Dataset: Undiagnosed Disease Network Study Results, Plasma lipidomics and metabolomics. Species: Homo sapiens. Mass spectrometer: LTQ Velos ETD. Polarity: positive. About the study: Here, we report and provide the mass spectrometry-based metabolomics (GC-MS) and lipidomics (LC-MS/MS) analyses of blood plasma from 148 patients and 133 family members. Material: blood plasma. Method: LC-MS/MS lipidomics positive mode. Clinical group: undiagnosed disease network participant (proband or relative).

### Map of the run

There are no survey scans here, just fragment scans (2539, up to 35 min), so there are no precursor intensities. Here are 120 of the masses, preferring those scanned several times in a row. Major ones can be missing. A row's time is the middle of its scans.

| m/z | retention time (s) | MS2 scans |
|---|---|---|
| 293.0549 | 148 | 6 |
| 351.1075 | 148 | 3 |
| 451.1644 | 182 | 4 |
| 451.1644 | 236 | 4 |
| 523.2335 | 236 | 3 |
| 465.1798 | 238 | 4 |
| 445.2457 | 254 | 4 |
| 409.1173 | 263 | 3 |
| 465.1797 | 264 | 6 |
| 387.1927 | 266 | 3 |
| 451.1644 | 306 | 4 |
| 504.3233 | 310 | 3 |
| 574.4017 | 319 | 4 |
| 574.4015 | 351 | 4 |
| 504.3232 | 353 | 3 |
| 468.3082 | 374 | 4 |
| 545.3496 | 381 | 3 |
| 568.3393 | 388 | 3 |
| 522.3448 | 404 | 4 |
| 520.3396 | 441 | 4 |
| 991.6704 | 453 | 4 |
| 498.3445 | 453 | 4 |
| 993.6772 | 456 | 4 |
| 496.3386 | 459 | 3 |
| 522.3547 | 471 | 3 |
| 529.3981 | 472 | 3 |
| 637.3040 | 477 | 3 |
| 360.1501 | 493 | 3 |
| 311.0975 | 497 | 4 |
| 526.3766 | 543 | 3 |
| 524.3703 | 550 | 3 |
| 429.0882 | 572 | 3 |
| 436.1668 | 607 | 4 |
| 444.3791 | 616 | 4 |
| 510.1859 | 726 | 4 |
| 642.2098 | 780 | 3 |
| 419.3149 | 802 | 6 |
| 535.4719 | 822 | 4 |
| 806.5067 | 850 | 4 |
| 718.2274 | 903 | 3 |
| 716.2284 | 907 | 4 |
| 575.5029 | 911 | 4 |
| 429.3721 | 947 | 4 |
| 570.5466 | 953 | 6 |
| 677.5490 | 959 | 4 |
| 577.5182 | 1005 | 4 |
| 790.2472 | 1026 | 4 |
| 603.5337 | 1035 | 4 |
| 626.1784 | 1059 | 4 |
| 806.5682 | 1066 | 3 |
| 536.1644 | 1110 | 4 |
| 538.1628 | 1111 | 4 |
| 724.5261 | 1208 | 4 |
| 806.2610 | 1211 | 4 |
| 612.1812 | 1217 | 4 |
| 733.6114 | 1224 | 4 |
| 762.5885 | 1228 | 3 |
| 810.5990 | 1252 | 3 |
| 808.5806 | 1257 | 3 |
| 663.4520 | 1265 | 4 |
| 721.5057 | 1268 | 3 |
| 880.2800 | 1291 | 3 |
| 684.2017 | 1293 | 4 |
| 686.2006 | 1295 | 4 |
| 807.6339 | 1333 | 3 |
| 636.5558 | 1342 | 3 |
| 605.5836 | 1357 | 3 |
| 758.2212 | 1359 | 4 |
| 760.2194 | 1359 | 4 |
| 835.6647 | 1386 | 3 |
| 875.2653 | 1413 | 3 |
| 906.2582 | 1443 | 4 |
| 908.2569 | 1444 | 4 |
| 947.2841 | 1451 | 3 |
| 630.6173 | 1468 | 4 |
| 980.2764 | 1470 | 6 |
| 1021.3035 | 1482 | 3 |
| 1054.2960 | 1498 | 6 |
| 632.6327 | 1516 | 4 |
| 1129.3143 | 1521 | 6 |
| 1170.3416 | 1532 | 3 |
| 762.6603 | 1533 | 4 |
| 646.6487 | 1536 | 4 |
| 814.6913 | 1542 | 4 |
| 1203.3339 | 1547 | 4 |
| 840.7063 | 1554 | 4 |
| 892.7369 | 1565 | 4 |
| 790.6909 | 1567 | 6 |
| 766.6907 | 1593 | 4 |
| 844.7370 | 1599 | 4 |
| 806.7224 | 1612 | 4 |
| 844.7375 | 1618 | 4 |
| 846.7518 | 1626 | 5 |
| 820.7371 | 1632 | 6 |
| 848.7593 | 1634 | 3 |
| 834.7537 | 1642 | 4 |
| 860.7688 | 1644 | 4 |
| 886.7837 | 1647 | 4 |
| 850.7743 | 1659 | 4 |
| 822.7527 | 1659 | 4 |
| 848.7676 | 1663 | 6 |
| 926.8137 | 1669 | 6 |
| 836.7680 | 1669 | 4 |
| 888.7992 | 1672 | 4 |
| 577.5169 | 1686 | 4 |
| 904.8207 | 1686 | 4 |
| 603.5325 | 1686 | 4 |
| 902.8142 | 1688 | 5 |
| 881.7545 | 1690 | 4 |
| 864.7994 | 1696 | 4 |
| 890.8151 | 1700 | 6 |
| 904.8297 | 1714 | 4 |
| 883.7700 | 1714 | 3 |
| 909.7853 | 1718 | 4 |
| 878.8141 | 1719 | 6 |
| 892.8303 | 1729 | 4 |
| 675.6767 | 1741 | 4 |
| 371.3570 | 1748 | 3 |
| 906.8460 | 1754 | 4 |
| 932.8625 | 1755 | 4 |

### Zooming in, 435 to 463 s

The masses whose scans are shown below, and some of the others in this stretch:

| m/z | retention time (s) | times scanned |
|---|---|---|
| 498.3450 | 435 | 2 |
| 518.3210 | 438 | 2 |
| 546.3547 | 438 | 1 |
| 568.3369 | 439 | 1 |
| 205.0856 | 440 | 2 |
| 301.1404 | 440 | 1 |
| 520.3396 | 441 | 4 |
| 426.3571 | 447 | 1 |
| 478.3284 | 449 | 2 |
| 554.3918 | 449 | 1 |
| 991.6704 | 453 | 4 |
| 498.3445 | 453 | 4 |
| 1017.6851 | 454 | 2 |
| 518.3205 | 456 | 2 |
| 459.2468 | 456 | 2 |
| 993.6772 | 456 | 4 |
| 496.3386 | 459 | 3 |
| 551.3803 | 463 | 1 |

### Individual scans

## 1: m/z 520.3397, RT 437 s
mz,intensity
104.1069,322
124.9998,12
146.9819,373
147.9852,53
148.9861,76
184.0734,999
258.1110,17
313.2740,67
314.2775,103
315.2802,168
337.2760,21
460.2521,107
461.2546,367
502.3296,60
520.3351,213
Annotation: A weak lead: LPC 18:2, C26H50NO7P, [M+H]+. (p = 0.58).
Peaks: 520.3351 precursor; 502.3296 C26H49NO6P+ loss of H2O; 313.2740 C19H37O3+; 184.0734 C5H15NO4P+; 104.1069 C5H14NO+

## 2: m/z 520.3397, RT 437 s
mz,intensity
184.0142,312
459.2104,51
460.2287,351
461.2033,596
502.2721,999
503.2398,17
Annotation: Ion formula C26H51NO7P+; adduct and structure open. A better scan would help confirm this. Some main peaks are unassigned, so the spectrum may be mixed.

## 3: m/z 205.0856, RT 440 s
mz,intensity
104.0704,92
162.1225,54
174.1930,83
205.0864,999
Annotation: Best ion formula, uncertain: C12H13O3+.

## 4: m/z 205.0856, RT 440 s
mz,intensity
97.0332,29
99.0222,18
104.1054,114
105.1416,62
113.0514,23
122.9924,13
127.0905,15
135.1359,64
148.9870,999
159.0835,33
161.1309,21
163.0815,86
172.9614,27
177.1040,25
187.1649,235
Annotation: Best ion formula, uncertain: C12H13O3+. A better scan would help confirm this. Some main peaks are unassigned, so the spectrum may be mixed.

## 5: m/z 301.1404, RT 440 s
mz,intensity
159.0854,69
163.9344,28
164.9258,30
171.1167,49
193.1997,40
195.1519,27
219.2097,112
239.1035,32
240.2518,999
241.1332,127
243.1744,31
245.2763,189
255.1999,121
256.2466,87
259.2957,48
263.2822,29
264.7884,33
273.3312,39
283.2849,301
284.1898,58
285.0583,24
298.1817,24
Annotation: Ion formula C16H22NaO4+; adduct and structure open. This ion alone may not settle the call.

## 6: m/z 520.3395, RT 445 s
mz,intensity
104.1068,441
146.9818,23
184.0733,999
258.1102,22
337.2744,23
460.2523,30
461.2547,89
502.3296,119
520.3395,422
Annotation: C26H51NO7P+; most likely C26H50NO7P as [M+H]+. No structure assigned. (p = 0.96).
Peaks: 520.3395 precursor; 502.3296 C26H49NO6P+ loss of H2O; 184.0733 C5H15NO4P+; 104.1068 C5H14NO+

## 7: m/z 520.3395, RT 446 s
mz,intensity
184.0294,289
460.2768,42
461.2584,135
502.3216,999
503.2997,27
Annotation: Best ion formula, uncertain: C26H51NO7P+.

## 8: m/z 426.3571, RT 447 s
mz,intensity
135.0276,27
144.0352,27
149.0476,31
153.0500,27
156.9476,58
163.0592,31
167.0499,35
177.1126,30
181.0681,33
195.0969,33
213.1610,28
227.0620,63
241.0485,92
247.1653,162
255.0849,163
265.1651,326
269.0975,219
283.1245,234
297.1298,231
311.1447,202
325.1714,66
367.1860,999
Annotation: Ion formula C25H48NO4+; adduct and structure open. A better scan would help confirm this. Some main peaks are unassigned, so the spectrum may be mixed.

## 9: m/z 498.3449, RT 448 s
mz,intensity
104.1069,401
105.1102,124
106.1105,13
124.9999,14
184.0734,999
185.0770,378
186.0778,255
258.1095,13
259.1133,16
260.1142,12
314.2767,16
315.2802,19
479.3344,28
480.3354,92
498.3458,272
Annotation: Best ion formula, uncertain: C24H51NO7P+. What was isolated is the M+2 isotope of that ion. (p = 0.85)

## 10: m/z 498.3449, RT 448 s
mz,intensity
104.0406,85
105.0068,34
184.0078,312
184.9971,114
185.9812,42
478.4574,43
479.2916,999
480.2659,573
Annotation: Best ion formula, uncertain: C24H51NO7P+. What was isolated is the M+2 isotope of that ion.

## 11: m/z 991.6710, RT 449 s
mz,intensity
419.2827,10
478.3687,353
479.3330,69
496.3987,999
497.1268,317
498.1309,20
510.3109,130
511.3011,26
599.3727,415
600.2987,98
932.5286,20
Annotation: Best ion formula, uncertain: C48H101N2O14P2+. (p = 0.50).
Peaks: 510.3109 C24H50NO6P2+; 496.3987 C29H54NO5+; 478.3687 C32H48NO2+

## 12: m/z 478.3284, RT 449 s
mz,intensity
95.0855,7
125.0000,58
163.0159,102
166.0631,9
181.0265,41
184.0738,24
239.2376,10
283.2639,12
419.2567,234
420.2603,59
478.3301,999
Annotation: Probably LPC O-16:2, C24H48NO6P, as [M+H]+. (p = 0.74).
Peaks: 478.3301 precursor; 419.2567 C21H40O6P+ loss of C3H9N; 283.2639 C18H35O2+; 239.2376 C16H31O+; 184.0738 C5H15NO4P+; 181.0265 C5H10O5P+; 163.0159 C5H8O4P+; 125.0000 C2H6O4P+

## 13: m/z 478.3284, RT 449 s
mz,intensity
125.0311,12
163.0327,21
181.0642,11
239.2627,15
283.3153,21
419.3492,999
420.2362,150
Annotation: Best ion formula, uncertain: C24H49NO6P+. Some main peaks are unassigned, so the spectrum may be mixed.

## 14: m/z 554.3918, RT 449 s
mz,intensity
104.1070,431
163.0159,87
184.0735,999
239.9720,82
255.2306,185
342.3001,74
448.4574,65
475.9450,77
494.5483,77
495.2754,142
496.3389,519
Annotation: Best ion formula, uncertain: C26H57N3O7P+. A better scan would help confirm this. (p = 0.71).
Peaks: 496.3389 C24H51NO7P+ loss of C2H6N2; 342.3001 C20H40NO3+; 184.0735 C5H15NO4P+; 163.0159 C5H8O4P+; 104.1070 C5H14NO+

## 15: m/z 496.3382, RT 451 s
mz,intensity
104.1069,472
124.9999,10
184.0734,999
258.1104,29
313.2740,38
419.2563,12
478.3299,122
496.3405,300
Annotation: [M+H]+ of LPC 16:0, C24H50NO7P (rule-based lipid annotation).
Peaks: 496.3405 precursor; 478.3299 C24H49NO6P+ loss of H2O; 184.0734 C5H15NO4P+; 104.1069 C5H14NO+

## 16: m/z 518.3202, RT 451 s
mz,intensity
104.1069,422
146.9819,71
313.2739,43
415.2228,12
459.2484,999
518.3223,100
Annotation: Comes out with scan 15, and together they fit one molecule, C24H50NO7P, as [M+H]+ there and [M+Na]+ here. Probably LPC 16:0, C24H50NO7P, as [M+Na]+. (p = 0.73).
Peaks: 518.3223 precursor; 459.2484 C21H41NaO7P+ loss of C3H9N; 313.2739 C19H37O3+; 146.9819 C2H5NaO4P+; 104.1069 C5H14NO+

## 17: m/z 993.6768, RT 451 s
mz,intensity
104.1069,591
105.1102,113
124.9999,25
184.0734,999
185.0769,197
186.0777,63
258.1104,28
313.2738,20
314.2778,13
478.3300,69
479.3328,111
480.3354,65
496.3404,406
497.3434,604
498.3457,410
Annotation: Best ion formula, uncertain: C48H101N2O14P2+. What was isolated is the M+2 isotope of that ion. (p = 0.60)

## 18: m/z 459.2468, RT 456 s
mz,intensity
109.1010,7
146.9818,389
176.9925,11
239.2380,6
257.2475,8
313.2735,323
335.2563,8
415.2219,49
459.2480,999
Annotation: Tentatively C=COP(=O)(O)OCC(O)COC(=O)CCCCCCCCCCCCCCC or a related isomer (C21H41O7P, [M+Na]+). (p = 0.51). Likely class: Glycerophospholipids.
Ranked candidates for C21H41O7P [M+Na]+: 0.25 C=COP(=O)(O)OCC(O)COC(=O)CCCCCCCCCCCCCCC; 0.10 CCCCCCCCCCCCCCCC(=O)OCC(O)COP1(=O)OCCO1 (in silico); 0.65 other
Peaks: 459.2480 precursor; 415.2219 C19H37NaO6P+ loss of C2H4O; 313.2735 C19H37O3+; 146.9818 C2H5NaO4P+

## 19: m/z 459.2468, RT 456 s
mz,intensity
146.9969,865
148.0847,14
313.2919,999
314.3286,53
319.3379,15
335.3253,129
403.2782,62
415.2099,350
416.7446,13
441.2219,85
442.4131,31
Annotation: Best ion formula, uncertain: C21H41NaO7P+. A better scan would help confirm this.

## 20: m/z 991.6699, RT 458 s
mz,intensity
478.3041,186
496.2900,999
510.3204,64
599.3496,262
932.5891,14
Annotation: Ion formula C48H101N2O14P2+; adduct and structure open. A better scan would help confirm this. (p = 0.96).
Peaks: 478.3041 C20H50NO7P2+

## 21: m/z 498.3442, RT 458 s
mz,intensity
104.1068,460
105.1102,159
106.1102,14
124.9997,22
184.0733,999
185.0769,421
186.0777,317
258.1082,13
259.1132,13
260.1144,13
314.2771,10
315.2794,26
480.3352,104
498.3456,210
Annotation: Best ion formula, uncertain: C24H51NO7P+. What was isolated is the M+2 isotope of that ion. (p = 0.63)

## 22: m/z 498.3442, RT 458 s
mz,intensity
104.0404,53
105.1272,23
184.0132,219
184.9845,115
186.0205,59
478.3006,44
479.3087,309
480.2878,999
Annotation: Best ion formula, uncertain: C27H48NO7+. A better scan would help confirm this. Some main peaks are unassigned, so the spectrum may be mixed.

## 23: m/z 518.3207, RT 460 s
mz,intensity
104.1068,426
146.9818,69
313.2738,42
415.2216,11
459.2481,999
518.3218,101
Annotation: Elutes with scan 15, and the two masses fit one molecule, C24H50NO7P, as [M+H]+ there and [M+Na]+ here. Probably LPC 16:0, C24H50NO7P, as [M+Na]+. (p = 0.73).
Peaks: 518.3218 precursor; 459.2481 C21H41NaO7P+ loss of C3H9N; 313.2738 C19H37O3+; 146.9818 C2H5NaO4P+; 104.1068 C5H14NO+

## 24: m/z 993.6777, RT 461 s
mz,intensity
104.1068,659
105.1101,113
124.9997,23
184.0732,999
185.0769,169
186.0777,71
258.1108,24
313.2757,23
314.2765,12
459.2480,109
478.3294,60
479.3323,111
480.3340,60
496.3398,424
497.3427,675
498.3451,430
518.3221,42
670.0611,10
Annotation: Best ion formula, uncertain: C48H101N2O14P2+. What was isolated is the M+2 isotope of that ion. (p = 0.70)

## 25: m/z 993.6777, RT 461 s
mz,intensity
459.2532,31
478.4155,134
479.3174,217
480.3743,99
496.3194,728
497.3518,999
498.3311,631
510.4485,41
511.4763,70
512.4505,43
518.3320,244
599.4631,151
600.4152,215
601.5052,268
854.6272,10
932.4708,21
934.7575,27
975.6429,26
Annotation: Best ion formula, uncertain: C48H101N2O14P2+. What was isolated is the M+2 isotope of that ion. (p = 0.63)

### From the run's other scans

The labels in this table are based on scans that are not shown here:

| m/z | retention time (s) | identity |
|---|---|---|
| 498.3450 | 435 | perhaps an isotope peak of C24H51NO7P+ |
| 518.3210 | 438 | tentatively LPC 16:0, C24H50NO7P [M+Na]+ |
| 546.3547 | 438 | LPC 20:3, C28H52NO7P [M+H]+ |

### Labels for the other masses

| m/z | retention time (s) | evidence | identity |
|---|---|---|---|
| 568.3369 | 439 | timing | probably [M+Na]+ of the molecule that gives 546.3547 (LPC 20:3) |
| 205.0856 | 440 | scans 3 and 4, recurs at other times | tentatively C12H13O3+ (perhaps background, or a peak's tail) |
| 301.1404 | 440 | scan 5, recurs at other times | probably C16H22NaO4+ (perhaps background, or a peak's tail) |
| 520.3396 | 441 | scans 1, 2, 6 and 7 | tentatively LPC 18:2, C26H50NO7P [M+H]+ |
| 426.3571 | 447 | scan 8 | probably C25H48NO4+ (the spectrum may be mixed) |
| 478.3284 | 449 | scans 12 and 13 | likely LPC O-16:2, C24H48NO6P [M+H]+ |
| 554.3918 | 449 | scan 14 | tentatively C26H57N3O7P+ |
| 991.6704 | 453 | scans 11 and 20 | tentatively C48H101N2O14P2+ |
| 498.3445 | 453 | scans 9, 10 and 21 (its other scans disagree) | perhaps an isotope peak of C24H51NO7P+ |
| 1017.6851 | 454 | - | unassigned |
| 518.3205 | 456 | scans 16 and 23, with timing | probably [M+Na]+ of the molecule that gives 496.3386 (LPC 16:0) |
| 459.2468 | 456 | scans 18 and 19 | tentatively C=COP(=O)(O)OCC(O)COC(=O)CCCCCCCCCCCCCCC or an isomer, C21H41O7P [M+Na]+ |
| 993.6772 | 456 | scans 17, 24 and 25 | perhaps an isotope peak of C48H101N2O14P2+ |
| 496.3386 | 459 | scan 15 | LPC 16:0, C24H50NO7P [M+H]+ |
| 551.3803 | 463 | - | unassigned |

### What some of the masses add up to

- At 438 s, 2 masses probably come from one molecule, LPC 20:3 (C28H52NO7P): 546.3547 [M+H]+ and 568.3369 [M+Na]+.
- At 459 s, 2 masses probably come from one molecule, LPC 16:0 (C24H50NO7P): 496.3386 [M+H]+ and 518.3205 [M+Na]+.